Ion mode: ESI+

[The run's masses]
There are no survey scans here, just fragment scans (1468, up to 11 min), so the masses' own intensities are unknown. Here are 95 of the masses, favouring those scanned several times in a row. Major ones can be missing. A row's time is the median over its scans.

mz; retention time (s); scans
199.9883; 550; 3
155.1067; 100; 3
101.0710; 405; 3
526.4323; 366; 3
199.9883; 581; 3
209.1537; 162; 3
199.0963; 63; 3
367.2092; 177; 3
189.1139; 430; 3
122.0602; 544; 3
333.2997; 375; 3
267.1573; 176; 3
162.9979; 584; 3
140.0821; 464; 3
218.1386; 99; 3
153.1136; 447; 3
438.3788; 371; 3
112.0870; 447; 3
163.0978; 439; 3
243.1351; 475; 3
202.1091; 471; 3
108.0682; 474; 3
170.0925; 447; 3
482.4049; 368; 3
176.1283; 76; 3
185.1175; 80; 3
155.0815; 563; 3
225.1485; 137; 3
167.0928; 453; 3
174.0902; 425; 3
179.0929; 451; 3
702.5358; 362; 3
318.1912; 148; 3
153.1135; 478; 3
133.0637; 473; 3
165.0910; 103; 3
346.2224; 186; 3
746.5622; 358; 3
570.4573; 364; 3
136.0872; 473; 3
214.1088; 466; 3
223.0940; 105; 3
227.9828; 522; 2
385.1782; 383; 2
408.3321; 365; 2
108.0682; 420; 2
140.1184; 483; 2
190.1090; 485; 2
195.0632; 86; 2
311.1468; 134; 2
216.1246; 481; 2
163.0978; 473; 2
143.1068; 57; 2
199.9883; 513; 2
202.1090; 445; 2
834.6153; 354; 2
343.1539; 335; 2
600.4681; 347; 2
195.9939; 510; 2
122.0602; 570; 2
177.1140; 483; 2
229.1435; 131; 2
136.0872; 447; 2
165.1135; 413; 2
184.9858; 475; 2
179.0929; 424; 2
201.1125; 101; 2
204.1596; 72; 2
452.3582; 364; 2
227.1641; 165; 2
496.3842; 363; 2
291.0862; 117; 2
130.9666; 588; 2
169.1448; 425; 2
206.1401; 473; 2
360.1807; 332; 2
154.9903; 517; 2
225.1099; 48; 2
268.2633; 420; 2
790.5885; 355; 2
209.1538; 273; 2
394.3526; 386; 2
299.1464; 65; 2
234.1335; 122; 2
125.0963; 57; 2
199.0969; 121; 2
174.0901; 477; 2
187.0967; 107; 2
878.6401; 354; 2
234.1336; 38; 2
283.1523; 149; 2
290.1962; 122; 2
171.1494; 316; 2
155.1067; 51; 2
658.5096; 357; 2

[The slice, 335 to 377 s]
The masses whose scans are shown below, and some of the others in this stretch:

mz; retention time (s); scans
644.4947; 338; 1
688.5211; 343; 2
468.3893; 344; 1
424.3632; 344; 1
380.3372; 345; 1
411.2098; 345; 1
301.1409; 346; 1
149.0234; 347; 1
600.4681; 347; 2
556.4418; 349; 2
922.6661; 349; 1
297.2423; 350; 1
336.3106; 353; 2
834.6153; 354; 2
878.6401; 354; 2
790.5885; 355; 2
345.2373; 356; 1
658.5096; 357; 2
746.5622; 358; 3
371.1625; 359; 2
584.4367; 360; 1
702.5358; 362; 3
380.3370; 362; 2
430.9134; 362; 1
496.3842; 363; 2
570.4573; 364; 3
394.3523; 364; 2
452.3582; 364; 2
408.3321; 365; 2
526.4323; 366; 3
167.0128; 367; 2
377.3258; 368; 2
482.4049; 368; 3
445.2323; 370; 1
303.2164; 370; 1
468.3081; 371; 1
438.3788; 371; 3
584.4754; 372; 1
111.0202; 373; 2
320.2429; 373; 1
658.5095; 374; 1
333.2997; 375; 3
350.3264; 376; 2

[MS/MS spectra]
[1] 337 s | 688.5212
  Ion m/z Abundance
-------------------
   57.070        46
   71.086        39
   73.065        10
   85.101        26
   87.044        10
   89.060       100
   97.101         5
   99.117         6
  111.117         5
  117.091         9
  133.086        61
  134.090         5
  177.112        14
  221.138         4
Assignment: [M+NH4]+ of C34H70O12; a weak lead is CCCCCCCCCCCCOCCOCCOCCOCCOCCOCCOCCOCCOCCOCCOCCO or something close to it. Confidence 0.57.
Peaks: 57.070 = C4H9+; 71.086 = C5H11+; 73.065 = C4H9O+; 85.101 = C6H13+; 87.044 = C4H7O2+; 89.060 = C4H9O2+; 97.101 = C7H13+; 99.117 = C7H15+; 111.117 = C8H15+; 117.091 = C6H13O2+; 133.086 = C6H13O3+; 177.112 = C8H17O4+; 221.138 = C10H21O5+

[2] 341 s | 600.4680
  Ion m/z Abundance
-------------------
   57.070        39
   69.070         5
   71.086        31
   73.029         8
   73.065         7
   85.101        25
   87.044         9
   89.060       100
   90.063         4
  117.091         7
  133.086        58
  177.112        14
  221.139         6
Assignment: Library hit: Polidocanol; C30H62O10; [M+NH4]+; CCCCCCCCCCCCOCCOCCOCCOCCOCCOCCOCCOCCOCCO. Chain, branch and double-bond positions are not determined.
Peaks: 57.070 = C4H9+; 69.070 = C5H9+; 71.086 = C5H11+; 73.065 = C4H9O+; 85.101 = C6H13+; 87.044 = C4H7O2+; 89.060 = C4H9O2+; 117.091 = C6H13O2+; 133.086 = C6H13O3+; 177.112 = C8H17O4+; 221.139 = C10H21O5+

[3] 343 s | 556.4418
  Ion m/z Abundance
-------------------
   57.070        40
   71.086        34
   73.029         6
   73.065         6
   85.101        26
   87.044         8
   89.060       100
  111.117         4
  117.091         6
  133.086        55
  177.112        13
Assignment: Likely Octaethylene glycol monododecyl ether, CCCCCCCCCCCCOCCOCCOCCOCCOCCOCCOCCOCCO or a close isomer (C28H58O9, [M+NH4]+). Confidence 0.74.
Peaks: 57.070 = C4H9+; 71.086 = C5H11+; 73.029 = C3H5O2+; 73.065 = C4H9O+; 85.101 = C6H13+; 87.044 = C4H7O2+; 89.060 = C4H9O2+; 111.117 = C8H15+; 117.091 = C6H13O2+; 133.086 = C6H13O3+; 177.112 = C8H17O4+

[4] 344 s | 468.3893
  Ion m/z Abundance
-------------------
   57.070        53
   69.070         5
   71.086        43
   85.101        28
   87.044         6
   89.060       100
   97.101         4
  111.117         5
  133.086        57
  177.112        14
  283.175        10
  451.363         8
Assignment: [M+NH4]+ of C24H50O7; a weak lead is Hexaethylene glycol monododecyl ether, CCCCCCCCCCCCOCCOCCOCCOCCOCCOCCO or something close to it. Confidence 0.57.
Peaks: 57.070 = C4H9+; 69.070 = C5H9+; 71.086 = C5H11+; 85.101 = C6H13+; 87.044 = C4H7O2+; 97.101 = C7H13+; 111.117 = C8H15+; 283.175 = C12H27O7+; 451.363 = C24H51O7+

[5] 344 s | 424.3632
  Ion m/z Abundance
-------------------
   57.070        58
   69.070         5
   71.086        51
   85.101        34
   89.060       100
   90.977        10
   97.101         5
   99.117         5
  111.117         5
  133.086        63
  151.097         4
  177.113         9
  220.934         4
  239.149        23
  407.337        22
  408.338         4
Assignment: [M+NH4]+ of C22H46O6; a weak lead is Laureth-5, CCCCCCCCCCCCOCCOCCOCCOCCOCCO or something close to it. Confidence 0.69. Class: Organooxygen compounds.
Peaks: 57.070 = C4H9+; 69.070 = C5H9+; 71.086 = C5H11+; 85.101 = C6H13+; 97.101 = C7H13+; 99.117 = C7H15+; 111.117 = C8H15+; 151.097 = C6H15O4+; 239.149 = C10H23O6+; 407.337 = C22H47O6+

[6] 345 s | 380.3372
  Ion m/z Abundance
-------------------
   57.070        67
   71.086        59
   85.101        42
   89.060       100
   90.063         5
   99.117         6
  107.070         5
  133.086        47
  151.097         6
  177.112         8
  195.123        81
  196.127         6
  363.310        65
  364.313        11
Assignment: Likely 3,6,9,12-Tetraoxatetracosan-1-ol, CCCCCCCCCCCCOCCOCCOCCOCCO or a close isomer (C20H42O5, [M+NH4]+). Confidence 0.78.
Peaks: 57.070 = C4H9+; 71.086 = C5H11+; 85.101 = C6H13+; 99.117 = C7H15+; 107.070 = C4H11O3+; 151.097 = C6H15O4+; 195.123 = C8H19O5+; 363.310 = C20H43O5+

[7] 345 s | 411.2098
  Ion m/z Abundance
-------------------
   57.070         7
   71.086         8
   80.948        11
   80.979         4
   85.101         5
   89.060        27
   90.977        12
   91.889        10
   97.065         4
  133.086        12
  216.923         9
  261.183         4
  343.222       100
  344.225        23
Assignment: Low-mass fragments fit 133.086 C6H13O3+, 89.060 C4H9O2+, 85.101 C6H13+, 71.086 C5H11+, 57.070 C4H9+. Often a marker: 89.060 (polyethylene glycol unit); isomers are possible.

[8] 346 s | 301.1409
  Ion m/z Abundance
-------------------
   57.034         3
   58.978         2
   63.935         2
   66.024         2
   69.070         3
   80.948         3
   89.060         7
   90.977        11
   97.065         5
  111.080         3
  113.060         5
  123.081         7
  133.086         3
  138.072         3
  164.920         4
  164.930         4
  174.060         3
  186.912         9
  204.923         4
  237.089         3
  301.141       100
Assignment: Tentative composition C16H22NaO4+. This scan alone may not settle the call.

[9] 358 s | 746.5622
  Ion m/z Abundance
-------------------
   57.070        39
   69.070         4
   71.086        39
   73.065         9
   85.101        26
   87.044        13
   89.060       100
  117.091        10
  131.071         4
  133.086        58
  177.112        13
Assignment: Likely formula C37H76O13 ([M+NH4]+, ion C37H80NO13+). Confidence 0.98.
Peaks: 57.070 = C4H9+; 69.070 = C5H9+; 71.086 = C5H11+; 73.065 = C4H9O+; 85.101 = C6H13+; 87.044 = C4H7O2+; 89.060 = C4H9O2+; 117.091 = C6H13O2+; 131.071 = C6H11O3+; 133.086 = C6H13O3+; 177.112 = C8H17O4+

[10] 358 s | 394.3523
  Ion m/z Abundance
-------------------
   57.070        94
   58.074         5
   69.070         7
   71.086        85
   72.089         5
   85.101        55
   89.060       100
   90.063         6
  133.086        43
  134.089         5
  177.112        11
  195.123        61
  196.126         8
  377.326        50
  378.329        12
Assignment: Likely formula C21H44O5 ([M+NH4]+, ion C21H48NO5+). Confidence 0.99. Class: Organooxygen compounds.
Peaks: 57.070 = C4H9+; 69.070 = C5H9+; 71.086 = C5H11+; 85.101 = C6H13+; 195.123 = C8H19O5+; 377.326 = C21H45O5+

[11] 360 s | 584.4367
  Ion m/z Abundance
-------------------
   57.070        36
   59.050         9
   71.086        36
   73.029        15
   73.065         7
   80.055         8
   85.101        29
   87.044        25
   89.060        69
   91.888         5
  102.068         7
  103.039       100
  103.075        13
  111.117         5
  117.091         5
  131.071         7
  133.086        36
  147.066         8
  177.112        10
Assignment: Likely formula C29H58O10 ([M+NH4]+, ion C29H62NO10+). Confidence 0.98.
Candidates for C29H58O10 [M+NH4]+, with the chance of each: CCCCCCCCCCCCCOCCOCCOCCOCCOCCOCCOCCOCC(=O)O (0.50); something else (0.50)
Peaks: 57.070 = C4H9+; 59.050 = C3H7O+; 71.086 = C5H11+; 73.029 = C3H5O2+; 73.065 = C4H9O+; 85.101 = C6H13+; 87.044 = C4H7O2+; 89.060 = C4H9O2+; 103.039 = C4H7O3+; 103.075 = C5H11O2+; 111.117 = C8H15+; 117.091 = C6H13O2+; 131.071 = C6H11O3+; 133.086 = C6H13O3+; 147.066 = C6H11O4+; 177.112 = C8H17O4+

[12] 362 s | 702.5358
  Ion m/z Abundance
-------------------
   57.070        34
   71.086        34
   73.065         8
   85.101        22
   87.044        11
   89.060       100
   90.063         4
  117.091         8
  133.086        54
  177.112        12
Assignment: Likely formula C35H72O12 ([M+NH4]+, ion C35H76NO12+). Confidence 0.96.
Peaks: 57.070 = C4H9+; 71.086 = C5H11+; 73.065 = C4H9O+; 85.101 = C6H13+; 87.044 = C4H7O2+; 89.060 = C4H9O2+; 117.091 = C6H13O2+; 133.086 = C6H13O3+; 177.112 = C8H17O4+

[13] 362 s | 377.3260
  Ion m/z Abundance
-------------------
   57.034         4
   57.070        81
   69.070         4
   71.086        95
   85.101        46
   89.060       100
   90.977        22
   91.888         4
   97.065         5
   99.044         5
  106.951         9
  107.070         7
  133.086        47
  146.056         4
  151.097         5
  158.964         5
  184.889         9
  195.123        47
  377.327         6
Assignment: Elutes with scan 10, and the two masses fit one molecule, C21H44O5, as [M+NH4]+ there and [M+H]+ here. [M+H]+ of C21H44O5; a weak lead is 2-[2-[2-(2-tridecoxyethoxy)ethoxy]ethoxy]ethanol, CCCCCCCCCCCCCOCCOCCOCCOCCO or something close to it. Confidence 0.57. Class: Organooxygen compounds.
Peaks: 57.034 = C3H5O+; 57.070 = C4H9+; 69.070 = C5H9+; 71.086 = C5H11+; 85.101 = C6H13+; 97.065 = C6H9O+; 99.044 = C5H7O2+; 107.070 = C4H11O3+; 151.097 = C6H15O4+; 195.123 = C8H19O5+; 377.327 = C21H45O5+ precursor

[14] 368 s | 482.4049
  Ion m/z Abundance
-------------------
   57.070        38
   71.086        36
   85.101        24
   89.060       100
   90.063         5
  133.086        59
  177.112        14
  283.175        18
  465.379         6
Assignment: Likely formula C25H52O7 ([M+NH4]+, ion C25H56NO7+). Confidence 1.00.
Peaks: 57.070 = C4H9+; 71.086 = C5H11+; 85.101 = C6H13+; 283.175 = C12H27O7+; 465.379 = C25H53O7+

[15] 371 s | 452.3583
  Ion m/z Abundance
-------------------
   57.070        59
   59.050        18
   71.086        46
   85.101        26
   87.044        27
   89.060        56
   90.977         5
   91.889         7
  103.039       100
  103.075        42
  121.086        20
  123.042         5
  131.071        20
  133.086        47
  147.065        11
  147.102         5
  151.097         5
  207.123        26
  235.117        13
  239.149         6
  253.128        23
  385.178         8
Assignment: Likely formula C23H46O7 ([M+NH4]+, ion C23H50NO7+). Confidence 0.98. Class: Carboxylic acids and derivatives.
Peaks: 57.070 = C4H9+; 59.050 = C3H7O+; 71.086 = C5H11+; 85.101 = C6H13+; 87.044 = C4H7O2+; 89.060 = C4H9O2+; 103.039 = C4H7O3+; 103.075 = C5H11O2+; 121.086 = C5H13O3+; 131.071 = C6H11O3+; 133.086 = C6H13O3+; 147.065 = C6H11O4+; 147.102 = C7H15O3+; 151.097 = C6H15O4+; 207.123 = C9H19O5+; 235.117 = C10H19O6+; 239.149 = C10H23O6+; 253.128 = C10H21O7+

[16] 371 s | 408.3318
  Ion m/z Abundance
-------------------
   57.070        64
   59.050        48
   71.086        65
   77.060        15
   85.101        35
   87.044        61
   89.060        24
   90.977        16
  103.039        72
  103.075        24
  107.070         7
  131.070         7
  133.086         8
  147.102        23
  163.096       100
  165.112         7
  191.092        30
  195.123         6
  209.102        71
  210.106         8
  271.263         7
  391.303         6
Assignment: Likely formula C21H42O6 ([M+NH4]+, ion C21H46NO6+). Confidence 0.98.
Peaks: 57.070 = C4H9+; 59.050 = C3H7O+; 71.086 = C5H11+; 77.060 = C3H9O2+; 85.101 = C6H13+; 87.044 = C4H7O2+; 103.039 = C4H7O3+; 103.075 = C5H11O2+; 107.070 = C4H11O3+; 131.070 = C6H11O3+; 147.102 = C7H15O3+; 163.096 = C7H15O4+; 165.112 = C7H17O4+; 191.092 = C8H15O5+; 195.123 = C8H19O5+; 209.102 = C8H17O6+; 271.263 = C17H35O2+

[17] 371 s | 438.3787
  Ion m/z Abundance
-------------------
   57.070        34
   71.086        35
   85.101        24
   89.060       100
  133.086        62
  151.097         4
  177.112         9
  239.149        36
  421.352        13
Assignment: Likely formula C23H48O6 ([M+NH4]+, ion C23H52NO6+). Confidence 0.99. Class: Organooxygen compounds.
Peaks: 57.070 = C4H9+; 71.086 = C5H11+; 85.101 = C6H13+; 151.097 = C6H15O4+; 239.149 = C10H23O6+; 421.352 = C23H49O6+

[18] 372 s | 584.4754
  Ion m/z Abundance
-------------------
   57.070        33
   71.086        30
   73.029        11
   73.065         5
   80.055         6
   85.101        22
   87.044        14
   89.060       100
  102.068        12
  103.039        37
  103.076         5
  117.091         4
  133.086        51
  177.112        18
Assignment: Likely formula C30H62O9 ([M+NH4]+, ion C30H66NO9+). Confidence 0.96.
Candidates for C30H62O9 [M+NH4]+, with the chance of each: CCCCCCCCCCCCCCOCCOCCOCCOCCOCCOCCOCCOCCO (0.50); something else (0.50)
Peaks: 57.070 = C4H9+; 71.086 = C5H11+; 73.029 = C3H5O2+; 73.065 = C4H9O+; 85.101 = C6H13+; 87.044 = C4H7O2+; 89.060 = C4H9O2+; 103.039 = C4H7O3+; 103.076 = C5H11O2+; 117.091 = C6H13O2+; 133.086 = C6H13O3+; 177.112 = C8H17O4+

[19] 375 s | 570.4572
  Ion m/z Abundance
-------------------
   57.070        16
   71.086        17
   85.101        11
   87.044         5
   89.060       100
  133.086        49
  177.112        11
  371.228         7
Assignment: Likely formula C29H60O9 ([M+NH4]+, ion C29H64NO9+). Confidence 0.94. Class: Organooxygen compounds.
Candidates for C29H60O9 [M+NH4]+, with the chance of each: CCCCCCCCCCCC(C)OCCOCCOCCOCCOCCOCCOCCOCCO (0.26); CCCCCCCCCCCCCOCCOCCOCCOCCOCCOCCOCCOCCO (0.14); CCCCCCCCCCC(CC)OCCOCCOCCOCCOCCOCCOCCOCCO (in silico) (0.04); CCCCCCC(CCCCCC)OCCOCCOCCOCCOCCOCCOCCOCCO (in silico) (0.03); something else (0.53)
Peaks: 57.070 = C4H9+; 71.086 = C5H11+; 85.101 = C6H13+; 87.044 = C4H7O2+; 89.060 = C4H9O2+; 133.086 = C6H13O3+; 177.112 = C8H17O4+; 371.228 = C16H35O9+

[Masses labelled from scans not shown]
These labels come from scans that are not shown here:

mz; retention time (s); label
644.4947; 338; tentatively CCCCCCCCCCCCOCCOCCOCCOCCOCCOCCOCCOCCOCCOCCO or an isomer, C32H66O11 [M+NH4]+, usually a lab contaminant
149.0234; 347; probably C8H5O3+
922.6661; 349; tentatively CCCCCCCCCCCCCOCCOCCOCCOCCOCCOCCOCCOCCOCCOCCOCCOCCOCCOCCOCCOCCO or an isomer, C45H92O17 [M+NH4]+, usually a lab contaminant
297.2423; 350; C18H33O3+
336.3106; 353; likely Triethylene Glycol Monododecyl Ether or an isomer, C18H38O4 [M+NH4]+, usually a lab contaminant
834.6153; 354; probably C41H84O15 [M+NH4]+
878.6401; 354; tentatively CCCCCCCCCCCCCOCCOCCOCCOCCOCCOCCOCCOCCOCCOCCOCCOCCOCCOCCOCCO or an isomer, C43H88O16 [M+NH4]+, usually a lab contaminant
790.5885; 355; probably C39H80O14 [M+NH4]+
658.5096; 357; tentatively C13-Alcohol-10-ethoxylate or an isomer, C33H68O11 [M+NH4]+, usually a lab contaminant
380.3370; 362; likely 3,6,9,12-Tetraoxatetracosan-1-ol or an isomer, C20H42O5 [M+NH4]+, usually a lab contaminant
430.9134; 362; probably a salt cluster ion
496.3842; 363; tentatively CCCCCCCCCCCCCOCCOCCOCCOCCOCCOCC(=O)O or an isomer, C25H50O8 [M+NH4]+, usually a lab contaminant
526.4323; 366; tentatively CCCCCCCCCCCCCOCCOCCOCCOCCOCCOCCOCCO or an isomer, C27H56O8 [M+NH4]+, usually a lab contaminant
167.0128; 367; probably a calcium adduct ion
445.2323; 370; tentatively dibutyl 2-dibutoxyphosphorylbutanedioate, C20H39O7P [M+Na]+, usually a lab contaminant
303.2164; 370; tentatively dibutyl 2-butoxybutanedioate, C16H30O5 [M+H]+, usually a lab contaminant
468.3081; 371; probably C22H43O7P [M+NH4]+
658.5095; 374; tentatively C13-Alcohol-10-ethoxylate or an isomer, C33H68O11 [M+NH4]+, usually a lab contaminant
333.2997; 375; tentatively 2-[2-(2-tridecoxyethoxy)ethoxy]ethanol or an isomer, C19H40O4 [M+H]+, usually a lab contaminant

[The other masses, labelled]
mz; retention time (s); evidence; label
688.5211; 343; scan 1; tentatively CCCCCCCCCCCCOCCOCCOCCOCCOCCOCCOCCOCCOCCOCCOCCO or an isomer, C34H70O12 [M+NH4]+, usually a lab contaminant
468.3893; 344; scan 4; tentatively Hexaethylene glycol monododecyl ether or an isomer, C24H50O7 [M+NH4]+, usually a lab contaminant
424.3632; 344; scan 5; tentatively Laureth-5 or an isomer, C22H46O6 [M+NH4]+, usually a lab contaminant
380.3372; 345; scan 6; likely 3,6,9,12-Tetraoxatetracosan-1-ol or an isomer, C20H42O5 [M+NH4]+, usually a lab contaminant
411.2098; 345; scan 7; not assigned
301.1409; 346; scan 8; tentatively C16H22NaO4+
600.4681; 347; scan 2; putatively Polidocanol or an isomer, C30H62O10 [M+NH4]+, usually a lab contaminant
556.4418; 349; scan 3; likely Octaethylene glycol monododecyl ether or an isomer, C28H58O9 [M+NH4]+, usually a lab contaminant
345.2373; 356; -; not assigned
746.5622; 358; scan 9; probably C37H76O13 [M+NH4]+
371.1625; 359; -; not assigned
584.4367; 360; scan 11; probably C29H58O10 [M+NH4]+, in a PEG-type series, so probably a contaminant
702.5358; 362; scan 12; probably C35H72O12 [M+NH4]+
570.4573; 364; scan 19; probably C29H60O9 [M+NH4]+, in a PEG-type series, so probably a contaminant
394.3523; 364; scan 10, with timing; probably [M+NH4]+ of the molecule that gives 377.3258 (C21H44O5), usually a lab contaminant
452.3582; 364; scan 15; probably C23H46O7 [M+NH4]+, in a PEG-type series, so probably a contaminant
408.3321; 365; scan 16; probably C21H42O6 [M+NH4]+, in a PEG-type series, so probably a contaminant
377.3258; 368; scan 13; tentatively 2-[2-[2-(2-tridecoxyethoxy)ethoxy]ethoxy]ethanol or an isomer, C21H44O5 [M+H]+, usually a lab contaminant
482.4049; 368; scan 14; probably C25H52O7 [M+NH4]+, in a PEG-type series, so probably a contaminant
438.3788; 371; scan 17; probably C23H48O6 [M+NH4]+, in a PEG-type series, so probably a contaminant
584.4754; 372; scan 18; probably C30H62O9 [M+NH4]+
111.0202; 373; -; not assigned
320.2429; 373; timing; probably [M+NH4]+ of the molecule that gives 303.2164 (tentatively dibutyl 2-butoxybutanedioate), usually a lab contaminant
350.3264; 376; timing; probably [M+NH4]+ of the molecule that gives 333.2997 (tentatively 2-[2-(2-tridecoxyethoxy)ethoxy]ethanol or an isomer), usually a lab contaminant

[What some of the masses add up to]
- At 368 s, 2 masses probably come from one molecule, tentatively 2-[2-[2-(2-tridecoxyethoxy)ethoxy]ethoxy]ethanol or an isomer (C21H44O5), usually a lab contaminant: 377.3258 [M+H]+ and 394.3523 [M+NH4]+.
- At 370 s, 2 masses probably come from one molecule, tentatively dibutyl 2-butoxybutanedioate (C16H30O5), usually a lab contaminant: 303.2164 [M+H]+ and 320.2429 [M+NH4]+.
- At 375 s, 2 masses probably come from one molecule, tentatively 2-[2-(2-tridecoxyethoxy)ethoxy]ethanol or an isomer (C19H40O4), usually a lab contaminant: 333.2997 [M+H]+ and 350.3264 [M+NH4]+.